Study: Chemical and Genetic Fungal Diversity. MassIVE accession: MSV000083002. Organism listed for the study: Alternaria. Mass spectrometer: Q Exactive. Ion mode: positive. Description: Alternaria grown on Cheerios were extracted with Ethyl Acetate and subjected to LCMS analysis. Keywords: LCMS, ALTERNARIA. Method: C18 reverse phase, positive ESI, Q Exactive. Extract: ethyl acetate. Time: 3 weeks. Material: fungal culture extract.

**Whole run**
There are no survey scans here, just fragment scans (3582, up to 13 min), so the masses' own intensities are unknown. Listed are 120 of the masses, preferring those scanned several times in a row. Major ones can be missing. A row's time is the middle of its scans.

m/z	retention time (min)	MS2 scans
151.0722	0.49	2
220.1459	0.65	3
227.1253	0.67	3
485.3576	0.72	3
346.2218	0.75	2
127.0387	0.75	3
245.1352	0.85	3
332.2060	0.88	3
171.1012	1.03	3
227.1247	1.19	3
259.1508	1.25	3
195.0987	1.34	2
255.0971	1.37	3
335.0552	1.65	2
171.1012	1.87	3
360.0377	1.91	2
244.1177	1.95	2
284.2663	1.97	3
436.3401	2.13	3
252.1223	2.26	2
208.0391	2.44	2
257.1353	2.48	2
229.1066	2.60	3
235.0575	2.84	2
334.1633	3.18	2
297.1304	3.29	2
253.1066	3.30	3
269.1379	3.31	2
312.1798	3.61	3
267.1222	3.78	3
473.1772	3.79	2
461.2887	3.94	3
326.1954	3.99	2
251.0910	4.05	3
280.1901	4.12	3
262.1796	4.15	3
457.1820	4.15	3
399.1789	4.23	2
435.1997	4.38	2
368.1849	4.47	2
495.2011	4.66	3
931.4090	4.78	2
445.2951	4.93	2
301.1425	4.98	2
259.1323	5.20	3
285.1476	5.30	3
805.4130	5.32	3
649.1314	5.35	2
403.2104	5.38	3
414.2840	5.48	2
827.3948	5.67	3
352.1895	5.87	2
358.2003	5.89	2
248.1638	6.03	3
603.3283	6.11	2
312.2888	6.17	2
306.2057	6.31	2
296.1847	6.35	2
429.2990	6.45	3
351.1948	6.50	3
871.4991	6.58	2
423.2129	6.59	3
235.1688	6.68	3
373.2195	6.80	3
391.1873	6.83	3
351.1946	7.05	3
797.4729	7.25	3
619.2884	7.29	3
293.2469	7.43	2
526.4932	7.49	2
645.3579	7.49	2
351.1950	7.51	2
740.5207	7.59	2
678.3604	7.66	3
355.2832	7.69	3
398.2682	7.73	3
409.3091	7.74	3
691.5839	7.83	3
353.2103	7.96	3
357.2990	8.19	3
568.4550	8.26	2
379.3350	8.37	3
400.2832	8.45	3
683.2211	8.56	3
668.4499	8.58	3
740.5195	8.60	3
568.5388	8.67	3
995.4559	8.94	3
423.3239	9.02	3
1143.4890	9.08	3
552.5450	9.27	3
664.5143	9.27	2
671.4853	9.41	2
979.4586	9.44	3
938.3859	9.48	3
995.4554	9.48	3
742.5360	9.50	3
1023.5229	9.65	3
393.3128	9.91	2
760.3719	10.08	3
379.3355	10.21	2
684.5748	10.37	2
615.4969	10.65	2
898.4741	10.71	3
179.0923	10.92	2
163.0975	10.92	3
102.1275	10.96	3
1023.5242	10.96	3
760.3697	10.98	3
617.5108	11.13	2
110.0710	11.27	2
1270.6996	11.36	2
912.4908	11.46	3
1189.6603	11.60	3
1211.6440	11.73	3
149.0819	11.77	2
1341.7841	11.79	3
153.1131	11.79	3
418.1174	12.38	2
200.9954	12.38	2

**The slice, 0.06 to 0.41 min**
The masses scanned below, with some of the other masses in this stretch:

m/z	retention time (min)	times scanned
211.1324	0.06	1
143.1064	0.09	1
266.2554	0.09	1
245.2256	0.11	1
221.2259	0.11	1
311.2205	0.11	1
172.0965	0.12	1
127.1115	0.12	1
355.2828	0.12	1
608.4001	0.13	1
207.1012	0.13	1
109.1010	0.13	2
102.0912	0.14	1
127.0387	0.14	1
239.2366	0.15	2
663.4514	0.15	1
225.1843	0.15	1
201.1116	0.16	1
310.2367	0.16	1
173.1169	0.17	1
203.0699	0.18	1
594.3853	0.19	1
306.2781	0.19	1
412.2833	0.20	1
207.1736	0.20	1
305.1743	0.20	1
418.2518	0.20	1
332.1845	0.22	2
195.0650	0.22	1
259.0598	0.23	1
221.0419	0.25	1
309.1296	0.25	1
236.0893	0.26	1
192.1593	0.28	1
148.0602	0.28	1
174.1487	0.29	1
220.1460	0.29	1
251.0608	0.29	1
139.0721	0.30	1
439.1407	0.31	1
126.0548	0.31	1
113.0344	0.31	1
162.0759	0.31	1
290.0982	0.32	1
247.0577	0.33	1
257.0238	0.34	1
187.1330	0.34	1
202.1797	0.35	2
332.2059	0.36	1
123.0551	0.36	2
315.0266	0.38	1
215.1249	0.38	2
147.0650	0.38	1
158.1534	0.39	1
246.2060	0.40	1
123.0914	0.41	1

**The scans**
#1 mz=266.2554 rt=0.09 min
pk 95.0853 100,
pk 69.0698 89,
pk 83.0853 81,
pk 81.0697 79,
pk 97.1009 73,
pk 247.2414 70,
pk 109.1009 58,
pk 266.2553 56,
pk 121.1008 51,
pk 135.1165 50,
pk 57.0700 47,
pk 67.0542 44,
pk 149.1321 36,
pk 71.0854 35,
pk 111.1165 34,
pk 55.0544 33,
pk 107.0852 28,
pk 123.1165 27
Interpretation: By mass alone: 71.0854 C5H11+, 57.0700 C4H9+, 55.0544 C4H7+. No confident formula. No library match.

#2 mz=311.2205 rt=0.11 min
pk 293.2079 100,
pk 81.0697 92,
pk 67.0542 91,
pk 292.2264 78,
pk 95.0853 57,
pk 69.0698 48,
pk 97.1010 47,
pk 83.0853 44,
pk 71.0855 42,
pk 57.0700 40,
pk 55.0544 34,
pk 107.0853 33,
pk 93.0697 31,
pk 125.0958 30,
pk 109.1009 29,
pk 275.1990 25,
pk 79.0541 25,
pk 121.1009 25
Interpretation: Composition C18H31O4+; not identified further.
Peak assignments: 55.0544: C4H7+; 57.0700: C4H9+; 67.0542: C5H7+; 69.0698: C5H9+; 71.0855: C5H11+; 79.0541: C6H7+; 81.0697: C6H9+; 83.0853: C6H11+; 93.0697: C7H9+; 95.0853: C7H11+; 97.1010: C7H13+; 107.0853: C8H11+; 109.1009: C8H13+; 121.1009: C9H13+; 125.0958: C8H13O+; 275.1990: C18H27O2+ (loss of 2 H2O)

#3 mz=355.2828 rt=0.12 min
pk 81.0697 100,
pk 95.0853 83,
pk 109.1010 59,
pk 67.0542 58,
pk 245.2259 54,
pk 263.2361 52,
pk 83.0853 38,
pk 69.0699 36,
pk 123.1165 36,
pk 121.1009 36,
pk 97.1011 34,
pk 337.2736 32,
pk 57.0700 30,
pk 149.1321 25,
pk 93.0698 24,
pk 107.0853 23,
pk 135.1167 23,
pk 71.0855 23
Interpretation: Likely formula C21H38O4 ([M+H]+, ion C21H39O4+).
Peak assignments: 57.0700: C4H9+; 67.0542: C5H7+; 69.0699: C5H9+; 71.0855: C5H11+; 81.0697: C6H9+; 83.0853: C6H11+; 93.0698: C7H9+; 95.0853: C7H11+; 97.1011: C7H13+; 107.0853: C8H11+; 109.1010: C8H13+; 121.1009: C9H13+; 123.1165: C9H15+; 135.1167: C10H15+; 149.1321: C11H17+; 245.2259: C18H29+; 263.2361: C18H31O+ (loss of C3H8O3); 337.2736: C21H37O3+ (loss of H2O)

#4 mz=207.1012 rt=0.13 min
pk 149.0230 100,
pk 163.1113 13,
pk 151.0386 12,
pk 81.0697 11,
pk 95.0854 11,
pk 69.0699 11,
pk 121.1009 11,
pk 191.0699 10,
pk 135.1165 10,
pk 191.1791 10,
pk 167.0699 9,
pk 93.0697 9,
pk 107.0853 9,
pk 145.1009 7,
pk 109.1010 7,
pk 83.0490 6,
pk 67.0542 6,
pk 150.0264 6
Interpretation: Likely formula C12H14O3 ([M+H]+, ion C12H15O3+).
Peak assignments: 67.0542: C5H7+; 69.0699: C5H9+; 81.0697: C6H9+; 83.0490: C5H7O+; 93.0697: C7H9+; 95.0854: C7H11+; 107.0853: C8H11+; 109.1010: C8H13+ (loss of C4H2O3); 121.1009: C9H13+ (loss of C3H2O3); 135.1165: C10H15+ (loss of C2O3); 145.1009: C11H13+ (loss of CH2O3); 149.0230: C8H5O3+ (loss of C4H10); 151.0386: C8H7O3+ (loss of C4H8); 163.1113: C11H15O+ (loss of CO2); 167.0699: C9H11O3+ (loss of C3H4); 191.0699: C11H11O3+ (loss of CH4)

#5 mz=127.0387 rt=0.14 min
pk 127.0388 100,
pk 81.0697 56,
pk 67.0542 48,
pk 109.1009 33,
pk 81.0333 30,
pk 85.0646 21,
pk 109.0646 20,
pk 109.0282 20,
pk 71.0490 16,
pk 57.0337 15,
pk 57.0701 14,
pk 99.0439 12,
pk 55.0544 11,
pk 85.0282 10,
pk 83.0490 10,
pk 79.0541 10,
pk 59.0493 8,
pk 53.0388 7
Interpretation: Composition C6H7O3+; not identified further.
Peak assignments: 53.0388: C4H5+ (loss of C2H2O3); 55.0544: C4H7+ (loss of C2O3); 57.0337: C3H5O+ (loss of C3H2O2); 71.0490: C4H7O+ (loss of C2O2); 81.0333: C5H5O+ (loss of CH2O2); 83.0490: C5H7O+ (loss of CO2); 85.0282: C4H5O2+ (loss of C2H2O); 99.0439: C5H7O2+ (loss of CO); 109.0282: C6H5O2+ (loss of H2O); 127.0388: C6H7O3+ precursor

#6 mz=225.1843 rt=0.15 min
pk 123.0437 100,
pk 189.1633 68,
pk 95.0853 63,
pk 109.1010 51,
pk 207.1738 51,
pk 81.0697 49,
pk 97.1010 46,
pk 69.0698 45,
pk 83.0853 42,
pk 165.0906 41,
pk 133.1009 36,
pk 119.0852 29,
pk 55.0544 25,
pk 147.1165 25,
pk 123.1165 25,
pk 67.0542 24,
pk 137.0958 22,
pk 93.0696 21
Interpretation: Composition C14H25O2+; not identified further.
Peak assignments: 55.0544: C4H7+; 67.0542: C5H7+; 69.0698: C5H9+; 81.0697: C6H9+; 83.0853: C6H11+; 93.0696: C7H9+; 95.0853: C7H11+; 97.1010: C7H13+; 109.1010: C8H13+; 119.0852: C9H11+; 123.1165: C9H15+; 137.0958: C9H13O+ (loss of C5H12O); 147.1165: C11H15+; 189.1633: C14H21+ (loss of 2 H2O); 207.1738: C14H23O+ (loss of H2O)

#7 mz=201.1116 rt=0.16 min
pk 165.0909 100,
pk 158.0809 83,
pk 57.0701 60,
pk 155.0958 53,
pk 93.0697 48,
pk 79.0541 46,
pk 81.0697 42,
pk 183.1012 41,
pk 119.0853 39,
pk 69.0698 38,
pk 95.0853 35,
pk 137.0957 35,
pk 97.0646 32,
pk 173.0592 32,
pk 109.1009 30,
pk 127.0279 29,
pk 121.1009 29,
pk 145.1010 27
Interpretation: Likely formula C10H16O4 ([M+H]+, ion C10H17O4+).
Peak assignments: 57.0701: C4H9+; 69.0698: C5H9+; 79.0541: C6H7+; 81.0697: C6H9+; 93.0697: C7H9+; 95.0853: C7H11+; 97.0646: C6H9O+; 109.1009: C8H13+ (loss of C2H4O4); 119.0853: C9H11+; 121.1009: C9H13+ (loss of CH4O4); 137.0957: C9H13O+ (loss of CH2O2 + H2O); 165.0909: C10H13O2+ (loss of 2 H2O); 183.1012: C10H15O3+ (loss of H2O)

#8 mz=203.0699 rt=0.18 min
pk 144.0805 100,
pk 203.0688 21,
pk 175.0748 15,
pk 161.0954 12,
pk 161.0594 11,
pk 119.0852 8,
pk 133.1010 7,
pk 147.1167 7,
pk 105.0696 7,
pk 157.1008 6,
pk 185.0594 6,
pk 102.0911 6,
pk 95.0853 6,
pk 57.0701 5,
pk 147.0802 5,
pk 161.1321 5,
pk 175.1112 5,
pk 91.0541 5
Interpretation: Tentative composition C12H11O3+. Some main peaks are unassigned, so the spectrum may be mixed.

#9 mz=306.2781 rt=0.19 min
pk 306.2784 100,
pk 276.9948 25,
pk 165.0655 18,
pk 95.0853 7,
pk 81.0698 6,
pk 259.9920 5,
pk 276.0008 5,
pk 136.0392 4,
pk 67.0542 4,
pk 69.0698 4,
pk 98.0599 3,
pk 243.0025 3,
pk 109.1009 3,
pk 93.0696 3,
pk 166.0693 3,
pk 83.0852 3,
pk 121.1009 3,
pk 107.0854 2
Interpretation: Tentative composition C20H36NO+.

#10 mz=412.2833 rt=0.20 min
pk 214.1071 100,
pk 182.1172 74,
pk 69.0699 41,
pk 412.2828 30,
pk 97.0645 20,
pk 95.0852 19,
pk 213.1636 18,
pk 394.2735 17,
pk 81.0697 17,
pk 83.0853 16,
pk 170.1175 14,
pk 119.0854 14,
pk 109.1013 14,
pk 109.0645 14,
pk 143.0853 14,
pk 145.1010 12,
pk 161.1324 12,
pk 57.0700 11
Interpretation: Tentative composition C26H38NO3+.
Peak assignments: 57.0700: C4H9+; 69.0699: C5H9+; 81.0697: C6H9+; 83.0853: C6H11+; 95.0852: C7H11+; 97.0645: C6H9O+; 109.0645: C7H9O+; 109.1013: C8H13+; 119.0854: C9H11+; 143.0853: C11H11+; 145.1010: C11H13+; 161.1324: C12H17+; 170.1175: C9H16NO2+; 182.1172: C10H16NO2+; 213.1636: C16H21+; 394.2735: C26H36NO2+ (loss of H2O); 412.2828: C26H38NO3+ precursor

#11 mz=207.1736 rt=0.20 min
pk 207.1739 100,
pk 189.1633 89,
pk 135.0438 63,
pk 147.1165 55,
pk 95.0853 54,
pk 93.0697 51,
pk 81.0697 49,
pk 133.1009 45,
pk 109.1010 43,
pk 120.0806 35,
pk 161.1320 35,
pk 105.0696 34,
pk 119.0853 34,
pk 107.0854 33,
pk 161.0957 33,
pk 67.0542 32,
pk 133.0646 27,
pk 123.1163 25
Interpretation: Mass differences fit H2O to 189.1633, C2H6O to 161.1320. By mass alone: 161.1320 C12H17+, 147.1165 C11H15+, 133.1009 C10H13+, 123.1163 C9H15+, 119.0853 C9H11+, 109.1010 C8H13+, 107.0854 C8H11+, 105.0696 C8H9+, 95.0853 C7H11+, 93.0697 C7H9+, 81.0697 C6H9+, 67.0542 C5H7+. No confident formula. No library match.

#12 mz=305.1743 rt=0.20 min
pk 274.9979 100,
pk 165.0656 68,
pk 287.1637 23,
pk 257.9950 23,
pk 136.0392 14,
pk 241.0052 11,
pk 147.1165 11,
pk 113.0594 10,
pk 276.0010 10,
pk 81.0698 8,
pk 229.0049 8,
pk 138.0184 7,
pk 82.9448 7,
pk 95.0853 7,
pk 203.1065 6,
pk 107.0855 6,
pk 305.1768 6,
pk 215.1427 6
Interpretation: Tentative composition C18H25O4+. Some main peaks are unassigned, so the spectrum may be mixed.

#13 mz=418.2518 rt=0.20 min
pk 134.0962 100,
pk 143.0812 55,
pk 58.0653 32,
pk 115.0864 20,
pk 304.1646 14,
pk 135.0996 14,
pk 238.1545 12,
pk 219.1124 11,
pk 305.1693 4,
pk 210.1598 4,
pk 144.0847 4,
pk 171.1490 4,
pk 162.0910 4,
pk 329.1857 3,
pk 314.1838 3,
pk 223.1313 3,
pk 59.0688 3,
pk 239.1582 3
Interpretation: By mass alone: 143.0812 C6H11N2O2+, 134.0962 C9H12N+, 115.0864 C5H11N2O+, 58.0653 C3H8N+. No confident formula. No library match.

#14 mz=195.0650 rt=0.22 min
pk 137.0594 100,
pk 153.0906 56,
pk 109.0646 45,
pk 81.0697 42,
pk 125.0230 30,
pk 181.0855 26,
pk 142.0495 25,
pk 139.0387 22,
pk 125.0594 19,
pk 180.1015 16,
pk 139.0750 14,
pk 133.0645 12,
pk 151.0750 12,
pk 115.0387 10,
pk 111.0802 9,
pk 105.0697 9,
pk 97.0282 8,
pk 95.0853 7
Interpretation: Likely formula C10H10O4 ([M+H]+, ion C10H11O4+).
Peak assignments: 81.0697: C6H9+; 95.0853: C7H11+ (loss of C3O4); 97.0282: C5H5O2+ (loss of C5H6O2); 105.0697: C8H9+ (loss of C2H2O4); 109.0646: C7H9O+ (loss of C3H2O3); 111.0802: C7H11O+ (loss of C3O3); 115.0387: C5H7O3+ (loss of C5H4O); 125.0230: C6H5O3+ (loss of C4H6O); 125.0594: C7H9O2+ (loss of C3H2O2); 133.0645: C9H9O+ (loss of CH2O3); 137.0594: C8H9O2+ (loss of C2H2O2); 139.0387: C7H7O3+ (loss of C3H4O); 139.0750: C8H11O2+ (loss of C2O2); 151.0750: C9H11O2+ (loss of CO2)

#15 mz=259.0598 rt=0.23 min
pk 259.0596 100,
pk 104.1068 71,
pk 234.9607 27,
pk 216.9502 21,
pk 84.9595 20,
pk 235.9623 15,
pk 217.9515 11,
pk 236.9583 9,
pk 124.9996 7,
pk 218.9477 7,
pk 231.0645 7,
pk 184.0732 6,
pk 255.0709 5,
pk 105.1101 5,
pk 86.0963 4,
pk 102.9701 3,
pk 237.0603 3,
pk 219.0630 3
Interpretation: Composition C14H11O5+; not identified further. This scan alone may not settle the call. Some main peaks are unassigned, so the spectrum may be mixed.

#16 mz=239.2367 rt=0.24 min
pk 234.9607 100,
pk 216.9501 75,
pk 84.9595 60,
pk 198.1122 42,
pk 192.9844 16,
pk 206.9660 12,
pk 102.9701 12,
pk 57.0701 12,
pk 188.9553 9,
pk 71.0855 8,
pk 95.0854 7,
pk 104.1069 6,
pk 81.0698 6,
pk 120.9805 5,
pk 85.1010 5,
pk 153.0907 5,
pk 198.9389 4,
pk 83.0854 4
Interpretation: Composition C16H31O+; not identified further. This scan alone may not settle the call. Some main peaks are unassigned, so the spectrum may be mixed.

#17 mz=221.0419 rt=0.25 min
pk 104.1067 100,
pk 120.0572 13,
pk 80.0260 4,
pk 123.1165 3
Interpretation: Composition C6H14KO6+; not identified further. Another ion of the same compound would help confirm this. Some main peaks are unassigned, so the spectrum may be mixed.

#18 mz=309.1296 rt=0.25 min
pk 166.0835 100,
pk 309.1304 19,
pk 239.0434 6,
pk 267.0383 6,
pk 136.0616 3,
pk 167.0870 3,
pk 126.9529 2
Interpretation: Tentative composition C12H17N6O4+. This scan alone may not settle the call.

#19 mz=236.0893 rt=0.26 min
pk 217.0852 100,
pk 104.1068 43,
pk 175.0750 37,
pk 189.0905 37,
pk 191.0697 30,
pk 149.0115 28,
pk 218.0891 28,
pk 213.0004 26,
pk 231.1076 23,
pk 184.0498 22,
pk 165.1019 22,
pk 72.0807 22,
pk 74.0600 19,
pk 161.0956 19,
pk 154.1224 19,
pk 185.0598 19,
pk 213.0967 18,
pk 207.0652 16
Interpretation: Tentative composition C10H15NNaO4+. Another ion of the same compound would help confirm this.

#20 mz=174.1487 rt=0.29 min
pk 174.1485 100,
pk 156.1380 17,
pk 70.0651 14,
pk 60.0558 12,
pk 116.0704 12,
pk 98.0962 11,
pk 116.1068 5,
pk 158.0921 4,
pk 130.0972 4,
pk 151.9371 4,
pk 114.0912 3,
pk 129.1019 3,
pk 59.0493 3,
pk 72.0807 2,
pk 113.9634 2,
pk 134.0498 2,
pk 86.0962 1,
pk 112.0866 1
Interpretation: Composition C9H20NO2+; not identified further.
Peak assignments: 59.0493: C3H7O+; 70.0651: C4H8N+; 72.0807: C4H10N+; 86.0962: C5H12N+ (loss of C4H8O2); 98.0962: C6H12N+ (loss of C3H8O2); 114.0912: C6H12NO+ (loss of C3H8O); 116.0704: C5H10NO2+ (loss of C4H10); 116.1068: C6H14NO+ (loss of C3H6O); 156.1380: C9H18NO+ (loss of H2O); 174.1485: C9H20NO2+ precursor

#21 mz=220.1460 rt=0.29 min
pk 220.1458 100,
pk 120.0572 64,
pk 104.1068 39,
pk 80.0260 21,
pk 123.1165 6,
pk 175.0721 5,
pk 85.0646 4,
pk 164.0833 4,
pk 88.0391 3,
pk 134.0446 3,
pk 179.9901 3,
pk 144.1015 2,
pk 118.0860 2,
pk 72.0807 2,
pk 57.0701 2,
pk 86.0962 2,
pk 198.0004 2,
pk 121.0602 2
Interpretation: Likely formula C11H22ClNO ([M+H]+, ion C11H23ClNO+).
Possible structures for C11H22ClNO [M+H]+ (probability): 0.13 CC1(C)CC(O)CC(C)(C)N1CCCl (in silico); 0.87 none of these
Peak assignments: 80.0260: C2H7ClN+; 85.0646: C5H9O+; 104.1068: C5H14NO+; 120.0572: C5H11ClN+; 123.1165: C9H15+; 164.0833: C7H15ClNO+ (loss of C4H8); 220.1458: C11H23ClNO+ precursor

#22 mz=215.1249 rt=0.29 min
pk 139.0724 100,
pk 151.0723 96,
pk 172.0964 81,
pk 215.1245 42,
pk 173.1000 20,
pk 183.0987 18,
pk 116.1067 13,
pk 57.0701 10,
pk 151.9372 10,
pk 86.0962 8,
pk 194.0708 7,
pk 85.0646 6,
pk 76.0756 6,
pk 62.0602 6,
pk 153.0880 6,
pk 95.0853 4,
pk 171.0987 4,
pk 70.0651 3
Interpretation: Tentatively 2-N,4-N-bis(methoxymethyl)-1,3,5-triazine-2,4,6-triamine, COCNc1nc(N)nc(NCOC)n1 (C7H14N6O2, [M+H]+). Class: Triazines.
Possible structures for C7H14N6O2 [M+H]+ (probability): 0.66 2-N,4-N-bis(methoxymethyl)-1,3,5-triazine-2,4,6-triamine, COCNc1nc(N)nc(NCOC)n1; 0.10 2-N,2-N-bis(methoxymethyl)-1,3,5-triazine-2,4,6-triamine, COCN(COC)c1nc(N)nc(N)n1; 0.24 none of these
Peak assignments: 62.0602: C2H8NO+; 76.0756: C3H10NO+; 183.0987: C6H11N6O+ (loss of CH4O); 215.1245: C7H15N6O2+ precursor

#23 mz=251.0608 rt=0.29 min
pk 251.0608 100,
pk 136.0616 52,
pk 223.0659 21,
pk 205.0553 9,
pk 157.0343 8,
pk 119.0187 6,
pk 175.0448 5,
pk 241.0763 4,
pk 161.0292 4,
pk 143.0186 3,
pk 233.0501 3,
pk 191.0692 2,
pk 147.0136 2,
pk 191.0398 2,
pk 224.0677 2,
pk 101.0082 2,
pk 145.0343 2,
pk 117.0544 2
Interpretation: Mass differences fit CO to 223.0659, CH2O2 to 205.0553, C5H8O4 to 119.0187. No confident formula. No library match.

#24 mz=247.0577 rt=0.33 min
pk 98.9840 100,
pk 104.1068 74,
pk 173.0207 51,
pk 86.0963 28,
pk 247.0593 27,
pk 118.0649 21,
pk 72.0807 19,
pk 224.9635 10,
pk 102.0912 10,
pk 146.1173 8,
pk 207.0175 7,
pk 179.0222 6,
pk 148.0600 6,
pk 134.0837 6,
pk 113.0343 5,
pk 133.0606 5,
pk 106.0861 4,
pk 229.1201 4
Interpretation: By mass alone: 102.0912 C5H12NO+, 86.0963 C5H12N+, 72.0807 C4H10N+. No confident formula. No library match.

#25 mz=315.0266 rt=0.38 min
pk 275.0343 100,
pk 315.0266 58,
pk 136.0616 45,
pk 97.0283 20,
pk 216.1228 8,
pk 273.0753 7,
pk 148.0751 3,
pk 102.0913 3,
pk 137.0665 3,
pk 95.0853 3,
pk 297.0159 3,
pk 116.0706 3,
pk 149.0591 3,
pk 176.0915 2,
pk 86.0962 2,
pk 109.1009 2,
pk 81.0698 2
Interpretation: By mass alone: 136.0616 C5H6N5+, 97.0283 C5H5O2+. No confident formula. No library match.

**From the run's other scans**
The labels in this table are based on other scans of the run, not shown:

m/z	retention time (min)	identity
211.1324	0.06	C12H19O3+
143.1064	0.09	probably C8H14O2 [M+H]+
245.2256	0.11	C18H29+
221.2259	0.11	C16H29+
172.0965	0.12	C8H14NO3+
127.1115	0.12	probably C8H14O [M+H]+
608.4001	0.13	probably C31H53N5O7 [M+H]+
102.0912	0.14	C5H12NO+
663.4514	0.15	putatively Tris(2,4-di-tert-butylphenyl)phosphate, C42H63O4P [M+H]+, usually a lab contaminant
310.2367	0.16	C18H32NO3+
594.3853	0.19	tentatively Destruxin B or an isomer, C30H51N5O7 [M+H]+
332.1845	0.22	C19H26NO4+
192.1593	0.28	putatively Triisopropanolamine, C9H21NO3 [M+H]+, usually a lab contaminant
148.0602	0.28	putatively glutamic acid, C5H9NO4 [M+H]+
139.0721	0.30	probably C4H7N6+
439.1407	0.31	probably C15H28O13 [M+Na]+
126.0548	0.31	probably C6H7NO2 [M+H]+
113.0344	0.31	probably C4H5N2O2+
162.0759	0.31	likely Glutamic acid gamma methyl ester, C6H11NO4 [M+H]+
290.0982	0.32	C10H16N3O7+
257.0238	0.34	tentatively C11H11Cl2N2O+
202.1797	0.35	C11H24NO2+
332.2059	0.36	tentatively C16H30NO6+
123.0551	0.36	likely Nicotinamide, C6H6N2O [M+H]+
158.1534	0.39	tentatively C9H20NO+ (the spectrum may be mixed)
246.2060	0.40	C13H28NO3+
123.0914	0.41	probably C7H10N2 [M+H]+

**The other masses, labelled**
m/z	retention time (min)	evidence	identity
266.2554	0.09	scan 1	unknown
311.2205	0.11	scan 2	C18H31O4+
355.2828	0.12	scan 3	probably C21H38O4 [M+H]+
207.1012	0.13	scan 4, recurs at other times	probably C12H14O3 [M+H]+ (perhaps background, or a peak's tail)
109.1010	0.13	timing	probably [M+H-H2O]+ of the molecule that gives 127.1115 (C8H14O)
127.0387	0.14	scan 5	C6H7O3+
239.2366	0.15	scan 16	probably C16H31O+ (the spectrum may be mixed)
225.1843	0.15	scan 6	C14H25O2+
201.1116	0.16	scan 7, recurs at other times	probably C10H16O4 [M+H]+ (perhaps background, or a peak's tail)
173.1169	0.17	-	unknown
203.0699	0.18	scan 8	tentatively C12H11O3+ (the spectrum may be mixed)
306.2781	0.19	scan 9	tentatively C20H36NO+
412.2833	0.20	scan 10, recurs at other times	tentatively C26H38NO3+ (perhaps background, or a peak's tail)
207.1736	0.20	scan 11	unknown
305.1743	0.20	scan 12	tentatively C18H25O4+ (the spectrum may be mixed)
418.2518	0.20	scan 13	unknown
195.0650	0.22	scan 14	probably C10H10O4 [M+H]+
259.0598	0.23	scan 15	probably C14H11O5+ (the spectrum may be mixed)
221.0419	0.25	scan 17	probably C6H14KO6+ (the spectrum may be mixed)
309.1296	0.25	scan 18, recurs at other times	tentatively C12H17N6O4+ (perhaps background, or a peak's tail)
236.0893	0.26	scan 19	tentatively C10H15NNaO4+
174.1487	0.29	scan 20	C9H20NO2+
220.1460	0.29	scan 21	probably C11H22ClNO [M+H]+
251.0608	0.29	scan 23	unknown
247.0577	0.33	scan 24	unknown
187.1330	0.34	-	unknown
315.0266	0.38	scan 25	unknown
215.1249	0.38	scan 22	tentatively 2-N,4-N-bis(methoxymethyl)-1,3,5-triazine-2,4,6-triamine, C7H14N6O2 [M+H]+, usually a lab contaminant
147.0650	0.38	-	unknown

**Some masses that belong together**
- At 0.12 min, 2 masses probably come from one molecule, C8H14O: 127.1115 [M+H]+ and 109.1010 [M+H-H2O]+.